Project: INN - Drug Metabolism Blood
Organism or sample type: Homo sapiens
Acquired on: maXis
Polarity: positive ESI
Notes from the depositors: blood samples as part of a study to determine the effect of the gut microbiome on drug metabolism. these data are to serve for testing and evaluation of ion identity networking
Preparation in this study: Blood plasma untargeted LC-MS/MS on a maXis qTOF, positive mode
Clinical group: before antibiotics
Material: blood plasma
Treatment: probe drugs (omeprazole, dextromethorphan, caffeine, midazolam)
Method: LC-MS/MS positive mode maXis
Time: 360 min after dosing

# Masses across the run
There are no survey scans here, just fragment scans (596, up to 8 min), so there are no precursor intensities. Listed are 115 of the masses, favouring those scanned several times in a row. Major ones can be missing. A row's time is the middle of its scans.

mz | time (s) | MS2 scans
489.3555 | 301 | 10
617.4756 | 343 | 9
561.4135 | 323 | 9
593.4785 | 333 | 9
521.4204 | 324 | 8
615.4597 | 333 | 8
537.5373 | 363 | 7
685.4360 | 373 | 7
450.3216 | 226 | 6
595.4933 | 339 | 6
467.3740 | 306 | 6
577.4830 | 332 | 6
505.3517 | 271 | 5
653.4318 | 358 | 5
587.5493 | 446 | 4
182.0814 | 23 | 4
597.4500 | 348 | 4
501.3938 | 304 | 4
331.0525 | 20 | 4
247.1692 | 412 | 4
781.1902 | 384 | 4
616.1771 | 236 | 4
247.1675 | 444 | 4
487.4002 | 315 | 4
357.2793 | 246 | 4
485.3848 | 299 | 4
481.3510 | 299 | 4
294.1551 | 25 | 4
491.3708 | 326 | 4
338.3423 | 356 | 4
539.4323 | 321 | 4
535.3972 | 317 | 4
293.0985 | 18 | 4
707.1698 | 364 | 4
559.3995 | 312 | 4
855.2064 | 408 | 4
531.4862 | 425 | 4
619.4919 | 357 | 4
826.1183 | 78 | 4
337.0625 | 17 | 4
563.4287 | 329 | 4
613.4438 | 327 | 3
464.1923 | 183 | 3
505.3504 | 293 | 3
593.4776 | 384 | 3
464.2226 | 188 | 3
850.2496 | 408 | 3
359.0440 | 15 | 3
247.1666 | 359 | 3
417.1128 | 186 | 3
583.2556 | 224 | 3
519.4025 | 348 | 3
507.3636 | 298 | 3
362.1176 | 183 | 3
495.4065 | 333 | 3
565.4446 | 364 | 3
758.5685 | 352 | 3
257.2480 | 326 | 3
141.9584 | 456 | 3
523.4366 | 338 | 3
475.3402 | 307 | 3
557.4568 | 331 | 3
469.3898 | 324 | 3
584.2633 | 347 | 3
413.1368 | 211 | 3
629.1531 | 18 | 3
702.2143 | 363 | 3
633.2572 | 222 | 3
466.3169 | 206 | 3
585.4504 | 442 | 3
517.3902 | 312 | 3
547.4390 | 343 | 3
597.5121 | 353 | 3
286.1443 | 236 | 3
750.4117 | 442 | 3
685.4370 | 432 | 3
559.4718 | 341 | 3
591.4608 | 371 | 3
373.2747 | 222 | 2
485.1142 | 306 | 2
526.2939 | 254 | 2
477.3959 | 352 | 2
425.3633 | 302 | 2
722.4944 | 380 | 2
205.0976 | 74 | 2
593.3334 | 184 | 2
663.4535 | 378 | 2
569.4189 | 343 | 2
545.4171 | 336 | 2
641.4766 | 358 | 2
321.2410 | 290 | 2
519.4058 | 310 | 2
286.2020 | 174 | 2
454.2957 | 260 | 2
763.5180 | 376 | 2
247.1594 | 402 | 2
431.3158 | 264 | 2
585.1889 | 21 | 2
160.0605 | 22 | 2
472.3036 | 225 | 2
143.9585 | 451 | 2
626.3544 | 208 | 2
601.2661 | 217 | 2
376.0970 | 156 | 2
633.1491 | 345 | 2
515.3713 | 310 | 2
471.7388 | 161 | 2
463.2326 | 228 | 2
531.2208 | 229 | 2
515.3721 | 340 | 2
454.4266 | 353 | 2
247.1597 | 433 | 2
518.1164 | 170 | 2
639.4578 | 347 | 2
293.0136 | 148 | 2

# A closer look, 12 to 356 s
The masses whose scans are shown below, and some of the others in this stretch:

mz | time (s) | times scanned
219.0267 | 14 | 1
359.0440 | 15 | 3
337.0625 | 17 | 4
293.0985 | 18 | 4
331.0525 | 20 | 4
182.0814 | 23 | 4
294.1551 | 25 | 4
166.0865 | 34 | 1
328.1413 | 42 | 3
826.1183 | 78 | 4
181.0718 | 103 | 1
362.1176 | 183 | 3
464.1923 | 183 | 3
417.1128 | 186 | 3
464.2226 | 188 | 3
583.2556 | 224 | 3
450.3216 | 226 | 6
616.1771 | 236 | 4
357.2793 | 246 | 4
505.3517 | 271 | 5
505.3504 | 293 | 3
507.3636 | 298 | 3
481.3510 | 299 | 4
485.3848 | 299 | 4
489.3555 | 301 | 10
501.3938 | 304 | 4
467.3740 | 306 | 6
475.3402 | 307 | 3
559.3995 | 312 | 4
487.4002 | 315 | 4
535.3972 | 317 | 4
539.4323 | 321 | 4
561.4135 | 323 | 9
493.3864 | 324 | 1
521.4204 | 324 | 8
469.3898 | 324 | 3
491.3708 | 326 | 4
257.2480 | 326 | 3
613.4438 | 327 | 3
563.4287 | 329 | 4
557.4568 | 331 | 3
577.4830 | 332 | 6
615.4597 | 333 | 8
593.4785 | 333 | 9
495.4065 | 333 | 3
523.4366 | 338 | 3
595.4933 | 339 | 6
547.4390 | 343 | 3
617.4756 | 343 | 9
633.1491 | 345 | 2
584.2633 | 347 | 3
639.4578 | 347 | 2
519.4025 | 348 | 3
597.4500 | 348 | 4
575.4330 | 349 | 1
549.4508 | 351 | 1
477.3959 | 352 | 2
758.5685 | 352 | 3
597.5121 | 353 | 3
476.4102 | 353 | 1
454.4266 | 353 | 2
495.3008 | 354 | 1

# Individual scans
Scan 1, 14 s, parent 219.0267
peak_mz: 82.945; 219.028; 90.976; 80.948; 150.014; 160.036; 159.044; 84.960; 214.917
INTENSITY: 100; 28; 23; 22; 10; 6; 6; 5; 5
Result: Reads as inorganic or metal-containing ion. A better scan would help confirm this.

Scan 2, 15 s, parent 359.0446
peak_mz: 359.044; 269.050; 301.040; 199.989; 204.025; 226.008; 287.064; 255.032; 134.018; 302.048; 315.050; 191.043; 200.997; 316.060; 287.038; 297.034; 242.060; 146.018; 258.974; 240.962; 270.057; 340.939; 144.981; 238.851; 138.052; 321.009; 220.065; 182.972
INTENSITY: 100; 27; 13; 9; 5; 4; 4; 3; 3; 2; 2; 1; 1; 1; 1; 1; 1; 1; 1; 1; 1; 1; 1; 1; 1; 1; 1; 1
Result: Candidate ion formulas, none certain: C13H13FN2O7P+, score 0.29.

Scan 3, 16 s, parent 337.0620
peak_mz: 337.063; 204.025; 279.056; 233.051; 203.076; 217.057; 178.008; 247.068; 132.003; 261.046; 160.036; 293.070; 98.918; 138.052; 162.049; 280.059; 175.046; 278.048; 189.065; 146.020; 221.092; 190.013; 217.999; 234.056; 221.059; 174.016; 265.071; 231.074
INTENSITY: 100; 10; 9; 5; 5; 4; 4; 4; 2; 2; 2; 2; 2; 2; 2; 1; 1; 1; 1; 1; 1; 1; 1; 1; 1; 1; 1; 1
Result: Candidate ion formulas, none certain: C9H13N4O10+, score 0.18; C13H13N4O5S+, score 0.10. Precursor loses CO2 to 293.070.

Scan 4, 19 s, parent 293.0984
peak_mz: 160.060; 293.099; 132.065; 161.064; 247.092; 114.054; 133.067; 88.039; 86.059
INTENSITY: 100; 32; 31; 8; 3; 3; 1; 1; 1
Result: Fragment formulas: 160.060 C6H10NO4+, 132.065 C5H10NO3+. Neutral formula C10H16N2O8 ([M+H]+); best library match EDTA, SMILES O=C(O)CN(CCN(CC(=O)O)CC(=O)O)CC(=O)O. Belongs to Carboxylic acids and derivatives.

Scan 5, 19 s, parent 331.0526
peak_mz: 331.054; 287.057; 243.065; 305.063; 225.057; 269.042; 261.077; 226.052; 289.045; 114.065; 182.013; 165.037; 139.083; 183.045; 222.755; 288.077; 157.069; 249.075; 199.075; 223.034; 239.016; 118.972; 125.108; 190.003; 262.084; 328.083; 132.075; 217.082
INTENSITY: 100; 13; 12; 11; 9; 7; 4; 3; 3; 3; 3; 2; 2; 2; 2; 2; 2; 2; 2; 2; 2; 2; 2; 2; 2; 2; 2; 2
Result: Elutes with scan 4, and together they fit one molecule, C10H16N2O8, as [M+H]+ there and [M+K]+ here. So this ion is probably C10H16KN2O8+.

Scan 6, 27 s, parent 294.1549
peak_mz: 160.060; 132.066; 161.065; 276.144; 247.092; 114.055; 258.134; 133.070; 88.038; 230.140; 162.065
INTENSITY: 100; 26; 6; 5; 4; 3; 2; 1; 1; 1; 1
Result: Fragments: 160.060 C6H10NO4+, 132.066 C5H10NO3+. C12H24NO7+; most likely C12H23NO7 as [M+H]+. No structure assigned. Class: Carboxylic acids and derivatives.

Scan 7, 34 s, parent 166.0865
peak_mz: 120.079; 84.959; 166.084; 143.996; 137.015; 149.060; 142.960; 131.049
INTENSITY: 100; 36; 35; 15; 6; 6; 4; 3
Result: Ion formula C9H12NO2+; adduct and structure open. A better scan would help confirm this.
Ranked candidates:
- Cinnamic acid, O=C(O)C=Cc1ccccc1 as [M+NH4]+: 0.29
- Phenylalanine, NC(Cc1ccccc1)C(=O)O as [M+H]+: 0.08
- not listed: 0.63

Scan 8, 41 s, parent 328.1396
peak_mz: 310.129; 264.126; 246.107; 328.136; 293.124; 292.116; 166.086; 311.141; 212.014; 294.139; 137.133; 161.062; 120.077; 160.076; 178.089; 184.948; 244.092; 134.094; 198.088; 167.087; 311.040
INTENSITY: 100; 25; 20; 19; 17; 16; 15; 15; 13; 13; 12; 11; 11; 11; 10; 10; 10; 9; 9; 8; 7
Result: Assigned ions: 310.129 C15H20NO6+, 292.116 C15H18NO5+, 264.126 C14H18NO4+. C15H22NO7+; most likely C15H21NO7 as [M+H]+. No structure assigned.
Ranked candidates for C15H21NO7 [M+H]+:
- O=CC(NC(Cc1ccccc1)C(=O)O)C(O)C(O)C(O)CO: 0.16
- not listed: 0.84

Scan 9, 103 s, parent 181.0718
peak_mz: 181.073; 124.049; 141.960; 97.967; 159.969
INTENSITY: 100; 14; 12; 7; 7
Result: Ion formula C7H9N4O2+; adduct and structure open. A better scan would help confirm this.

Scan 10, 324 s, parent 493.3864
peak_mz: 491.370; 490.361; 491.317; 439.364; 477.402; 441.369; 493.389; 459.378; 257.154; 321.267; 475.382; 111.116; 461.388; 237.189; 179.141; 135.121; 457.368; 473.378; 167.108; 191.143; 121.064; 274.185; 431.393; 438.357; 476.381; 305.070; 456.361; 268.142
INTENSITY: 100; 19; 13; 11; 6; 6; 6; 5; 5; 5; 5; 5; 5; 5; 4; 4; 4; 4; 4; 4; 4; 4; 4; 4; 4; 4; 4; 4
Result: Tentative composition C30H51O5+. What was isolated is the M+2 isotope of that ion.

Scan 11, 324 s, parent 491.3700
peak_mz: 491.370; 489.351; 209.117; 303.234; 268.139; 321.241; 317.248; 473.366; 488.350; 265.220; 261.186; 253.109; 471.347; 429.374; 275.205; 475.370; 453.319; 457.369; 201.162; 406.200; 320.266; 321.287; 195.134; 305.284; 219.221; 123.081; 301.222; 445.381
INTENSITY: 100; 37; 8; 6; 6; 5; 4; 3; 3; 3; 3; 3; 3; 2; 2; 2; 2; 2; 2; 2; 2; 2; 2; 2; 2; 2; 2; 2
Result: Tentative composition C30H51O5+. A better scan would help confirm this.

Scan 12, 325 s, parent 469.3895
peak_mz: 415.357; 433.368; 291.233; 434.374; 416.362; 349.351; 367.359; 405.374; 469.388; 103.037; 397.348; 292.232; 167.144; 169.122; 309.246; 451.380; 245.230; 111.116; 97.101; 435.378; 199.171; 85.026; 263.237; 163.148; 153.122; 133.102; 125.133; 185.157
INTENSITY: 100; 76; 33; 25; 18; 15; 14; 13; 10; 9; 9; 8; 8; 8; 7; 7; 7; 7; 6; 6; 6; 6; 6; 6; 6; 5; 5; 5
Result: Assigned product ions: 433.368 C28H49O3+, 415.357 C28H47O2+, 405.374 C27H49O2+, 367.359 C24H47O2+. Tentative composition C28H53O5+.

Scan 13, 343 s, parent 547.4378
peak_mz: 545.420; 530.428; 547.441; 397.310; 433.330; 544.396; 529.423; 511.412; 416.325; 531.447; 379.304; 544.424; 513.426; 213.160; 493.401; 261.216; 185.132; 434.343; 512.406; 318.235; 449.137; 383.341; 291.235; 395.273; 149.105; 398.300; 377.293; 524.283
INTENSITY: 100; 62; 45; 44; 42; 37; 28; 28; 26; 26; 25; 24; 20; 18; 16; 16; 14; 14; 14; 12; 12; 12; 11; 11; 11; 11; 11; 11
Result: Tentative composition C34H59O5+. A better scan would help confirm this.

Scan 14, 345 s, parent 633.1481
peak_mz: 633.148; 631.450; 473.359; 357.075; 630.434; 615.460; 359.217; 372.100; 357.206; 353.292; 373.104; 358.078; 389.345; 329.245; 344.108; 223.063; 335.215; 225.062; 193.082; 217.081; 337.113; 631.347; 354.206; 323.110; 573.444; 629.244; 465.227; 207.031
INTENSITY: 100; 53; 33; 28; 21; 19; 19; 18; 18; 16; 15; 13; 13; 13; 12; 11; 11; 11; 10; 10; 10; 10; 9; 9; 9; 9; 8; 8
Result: Tentative composition C27H30NaO16+. This ion alone may not settle the call.

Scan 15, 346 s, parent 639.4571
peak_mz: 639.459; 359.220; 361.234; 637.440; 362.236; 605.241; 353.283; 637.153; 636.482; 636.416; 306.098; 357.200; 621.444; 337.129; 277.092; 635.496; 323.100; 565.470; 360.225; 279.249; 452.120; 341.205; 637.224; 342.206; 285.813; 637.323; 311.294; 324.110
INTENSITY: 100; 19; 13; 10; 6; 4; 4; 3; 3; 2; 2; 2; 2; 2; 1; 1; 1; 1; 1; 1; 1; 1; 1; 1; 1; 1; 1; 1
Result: Candidate ion formulas, none certain: C35H63N2O8+, score 0.19.

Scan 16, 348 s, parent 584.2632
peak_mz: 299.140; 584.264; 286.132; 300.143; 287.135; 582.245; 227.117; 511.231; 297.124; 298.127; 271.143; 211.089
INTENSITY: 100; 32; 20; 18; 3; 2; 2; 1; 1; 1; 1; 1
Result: Candidate ion formulas, none certain: C35H38NO7+, score 0.11.

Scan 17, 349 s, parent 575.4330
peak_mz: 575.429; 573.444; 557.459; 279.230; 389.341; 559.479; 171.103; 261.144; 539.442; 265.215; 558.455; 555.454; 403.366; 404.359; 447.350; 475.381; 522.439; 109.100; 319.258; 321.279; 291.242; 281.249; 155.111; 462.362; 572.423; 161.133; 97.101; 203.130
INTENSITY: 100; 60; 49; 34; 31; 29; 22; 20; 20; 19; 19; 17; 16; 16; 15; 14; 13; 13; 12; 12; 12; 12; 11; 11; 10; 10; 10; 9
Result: Fragments with one fitting formula: 97.101 C7H13+.

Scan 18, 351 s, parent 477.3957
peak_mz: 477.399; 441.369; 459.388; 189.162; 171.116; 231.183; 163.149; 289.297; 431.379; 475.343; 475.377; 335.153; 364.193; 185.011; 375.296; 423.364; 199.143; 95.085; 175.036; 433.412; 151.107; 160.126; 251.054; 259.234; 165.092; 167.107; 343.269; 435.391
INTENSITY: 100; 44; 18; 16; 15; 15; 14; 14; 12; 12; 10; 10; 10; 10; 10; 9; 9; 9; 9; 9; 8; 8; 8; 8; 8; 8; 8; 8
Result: Peaks explained: 459.388 C30H51O3+, 441.369 C30H49O2+. Tentative composition C30H53O4+.

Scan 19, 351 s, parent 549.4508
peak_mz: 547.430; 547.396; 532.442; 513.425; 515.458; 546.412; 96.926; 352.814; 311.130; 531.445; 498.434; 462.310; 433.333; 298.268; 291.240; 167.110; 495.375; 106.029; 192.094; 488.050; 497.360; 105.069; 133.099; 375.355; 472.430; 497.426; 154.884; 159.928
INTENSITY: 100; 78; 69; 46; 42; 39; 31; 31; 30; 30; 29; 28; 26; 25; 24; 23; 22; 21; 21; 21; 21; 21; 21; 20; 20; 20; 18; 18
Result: Tentative composition C34H61O5+. Much of the strong signal is not assigned to this ion.

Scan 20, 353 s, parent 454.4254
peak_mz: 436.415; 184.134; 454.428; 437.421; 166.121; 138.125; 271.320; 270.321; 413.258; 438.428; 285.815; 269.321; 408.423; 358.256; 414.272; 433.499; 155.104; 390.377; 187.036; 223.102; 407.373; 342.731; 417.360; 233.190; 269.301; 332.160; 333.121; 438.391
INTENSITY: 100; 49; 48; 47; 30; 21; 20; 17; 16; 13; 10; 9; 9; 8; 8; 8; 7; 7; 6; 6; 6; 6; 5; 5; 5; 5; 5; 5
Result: Peaks explained: 436.415 C28H54NO2+, 184.134 C10H18NO2+, 166.121 C10H16NO+. [M+H]+ of C28H55NO3; a weak lead is 10-(octadecylamino)-10-oxodecanoic acid, CCCCCCCCCCCCCCCCCCNC(=O)CCCCCCCCC(=O)O or something close to it. Class: Fatty Acyls.

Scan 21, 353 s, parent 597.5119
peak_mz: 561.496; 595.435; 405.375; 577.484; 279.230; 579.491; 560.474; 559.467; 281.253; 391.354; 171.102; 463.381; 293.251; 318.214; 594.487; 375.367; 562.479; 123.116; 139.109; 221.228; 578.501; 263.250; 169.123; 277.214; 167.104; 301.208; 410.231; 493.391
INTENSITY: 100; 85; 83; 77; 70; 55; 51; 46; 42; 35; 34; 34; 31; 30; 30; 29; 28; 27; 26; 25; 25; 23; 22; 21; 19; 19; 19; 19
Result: Tentative composition C36H69O6+. A better scan would help confirm this.

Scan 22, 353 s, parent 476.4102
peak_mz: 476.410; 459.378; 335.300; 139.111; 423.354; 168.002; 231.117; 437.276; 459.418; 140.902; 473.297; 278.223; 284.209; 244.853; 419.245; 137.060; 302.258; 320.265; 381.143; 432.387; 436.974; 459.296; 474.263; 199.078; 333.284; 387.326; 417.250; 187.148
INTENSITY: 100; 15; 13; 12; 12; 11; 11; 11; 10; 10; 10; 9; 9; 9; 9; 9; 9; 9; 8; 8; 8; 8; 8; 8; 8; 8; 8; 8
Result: Comes out with scan 20, and the two masses fit one molecule, C28H55NO3, as [M+H]+ there and [M+Na]+ here. The ion is then C28H55NNaO3+.

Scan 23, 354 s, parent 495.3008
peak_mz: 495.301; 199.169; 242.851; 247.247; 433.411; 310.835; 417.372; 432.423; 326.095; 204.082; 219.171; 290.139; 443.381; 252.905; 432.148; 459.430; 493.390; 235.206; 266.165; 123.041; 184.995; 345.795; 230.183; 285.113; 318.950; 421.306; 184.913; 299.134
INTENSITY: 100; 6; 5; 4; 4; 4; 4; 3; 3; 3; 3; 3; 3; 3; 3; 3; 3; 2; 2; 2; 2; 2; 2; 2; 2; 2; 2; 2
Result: Ion formula C29H45NaO3P+; adduct and structure open. This ion alone may not settle the call.

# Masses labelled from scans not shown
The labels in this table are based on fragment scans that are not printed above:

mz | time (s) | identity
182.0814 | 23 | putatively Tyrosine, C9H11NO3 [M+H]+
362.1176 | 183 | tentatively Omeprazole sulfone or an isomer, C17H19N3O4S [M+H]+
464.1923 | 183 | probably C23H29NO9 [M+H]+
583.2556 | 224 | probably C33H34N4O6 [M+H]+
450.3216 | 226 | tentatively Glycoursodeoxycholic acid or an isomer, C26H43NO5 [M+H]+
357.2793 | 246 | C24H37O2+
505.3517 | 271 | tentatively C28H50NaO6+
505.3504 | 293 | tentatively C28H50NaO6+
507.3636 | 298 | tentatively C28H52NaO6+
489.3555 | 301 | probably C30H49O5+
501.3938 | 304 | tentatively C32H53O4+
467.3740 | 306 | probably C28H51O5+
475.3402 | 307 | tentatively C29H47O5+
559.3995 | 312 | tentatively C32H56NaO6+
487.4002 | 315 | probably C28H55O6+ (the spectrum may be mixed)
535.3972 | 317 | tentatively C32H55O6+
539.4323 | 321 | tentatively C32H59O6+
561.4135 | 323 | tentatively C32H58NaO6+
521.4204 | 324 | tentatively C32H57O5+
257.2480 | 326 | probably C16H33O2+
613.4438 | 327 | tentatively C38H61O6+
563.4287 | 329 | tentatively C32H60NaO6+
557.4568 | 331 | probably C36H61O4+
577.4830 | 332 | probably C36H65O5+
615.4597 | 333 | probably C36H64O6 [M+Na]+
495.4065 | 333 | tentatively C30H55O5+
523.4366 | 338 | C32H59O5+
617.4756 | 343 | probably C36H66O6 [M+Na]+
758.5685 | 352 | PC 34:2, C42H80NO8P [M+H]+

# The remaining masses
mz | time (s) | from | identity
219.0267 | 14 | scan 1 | probably an inorganic or metal-containing ion
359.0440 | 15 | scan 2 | unlabelled
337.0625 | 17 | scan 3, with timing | probably [M+2Na-H]+ of the molecule that gives 293.0985 (putatively EDTA), usually a lab contaminant
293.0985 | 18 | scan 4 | putatively EDTA, C10H16N2O8 [M+H]+, usually a lab contaminant
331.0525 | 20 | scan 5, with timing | probably [M+K]+ of the molecule that gives 293.0985 (putatively EDTA), usually a lab contaminant
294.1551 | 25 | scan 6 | probably C12H23NO7 [M+H]+
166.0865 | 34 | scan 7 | probably C9H12NO2+
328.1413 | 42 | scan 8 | probably C15H21NO7 [M+H]+
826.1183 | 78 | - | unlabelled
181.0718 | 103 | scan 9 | probably C7H9N4O2+
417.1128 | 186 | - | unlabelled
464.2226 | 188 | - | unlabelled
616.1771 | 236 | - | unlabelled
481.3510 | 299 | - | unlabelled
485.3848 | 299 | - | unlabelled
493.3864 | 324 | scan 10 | perhaps an isotope peak of C30H51O5+
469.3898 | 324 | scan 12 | tentatively C28H53O5+
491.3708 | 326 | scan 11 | tentatively C30H51O5+
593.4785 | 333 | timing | probably [M+H]+ of the molecule that gives 615.4597 (C36H64O6)
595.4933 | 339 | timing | probably [M+H]+ of the molecule that gives 617.4756 (C36H66O6)
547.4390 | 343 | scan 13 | tentatively C34H59O5+
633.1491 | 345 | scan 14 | tentatively C27H30NaO16+
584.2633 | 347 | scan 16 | unlabelled
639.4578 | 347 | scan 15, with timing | probably [M+2Na-H]+ of the molecule that gives 617.4756 (C36H66O6)
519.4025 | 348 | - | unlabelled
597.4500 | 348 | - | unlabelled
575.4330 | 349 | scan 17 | unlabelled
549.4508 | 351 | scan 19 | tentatively C34H61O5+ (the spectrum may be mixed)
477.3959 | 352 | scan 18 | tentatively C30H53O4+
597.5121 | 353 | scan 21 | tentatively C36H69O6+
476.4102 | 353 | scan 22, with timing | probably [M+Na]+ of the molecule that gives 454.4266 (tentatively 10-(octadecylamino)-10-oxodecanoic acid or an isomer), usually a lab contaminant
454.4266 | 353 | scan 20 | tentatively 10-(octadecylamino)-10-oxodecanoic acid or an isomer, C28H55NO3 [M+H]+, usually a lab contaminant
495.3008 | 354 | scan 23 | probably C29H45NaO3P+

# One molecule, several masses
- At 18 s, 3 masses probably come from one molecule, putatively EDTA (C10H16N2O8), usually a lab contaminant: 293.0985 [M+H]+, 331.0525 [M+K]+ and 337.0625 [M+2Na-H]+.
- At 333 s, 2 masses probably come from one molecule, C36H64O6: 615.4597 [M+Na]+ and 593.4785 [M+H]+.
- At 343 s, 3 masses probably come from one molecule, C36H66O6: 617.4756 [M+Na]+, 595.4933 [M+H]+ and 639.4578 [M+2Na-H]+.
- At 353 s, 2 masses probably come from one molecule, tentatively 10-(octadecylamino)-10-oxodecanoic acid or an isomer (C28H55NO3), usually a lab contaminant: 454.4266 [M+H]+ and 476.4102 [M+Na]+.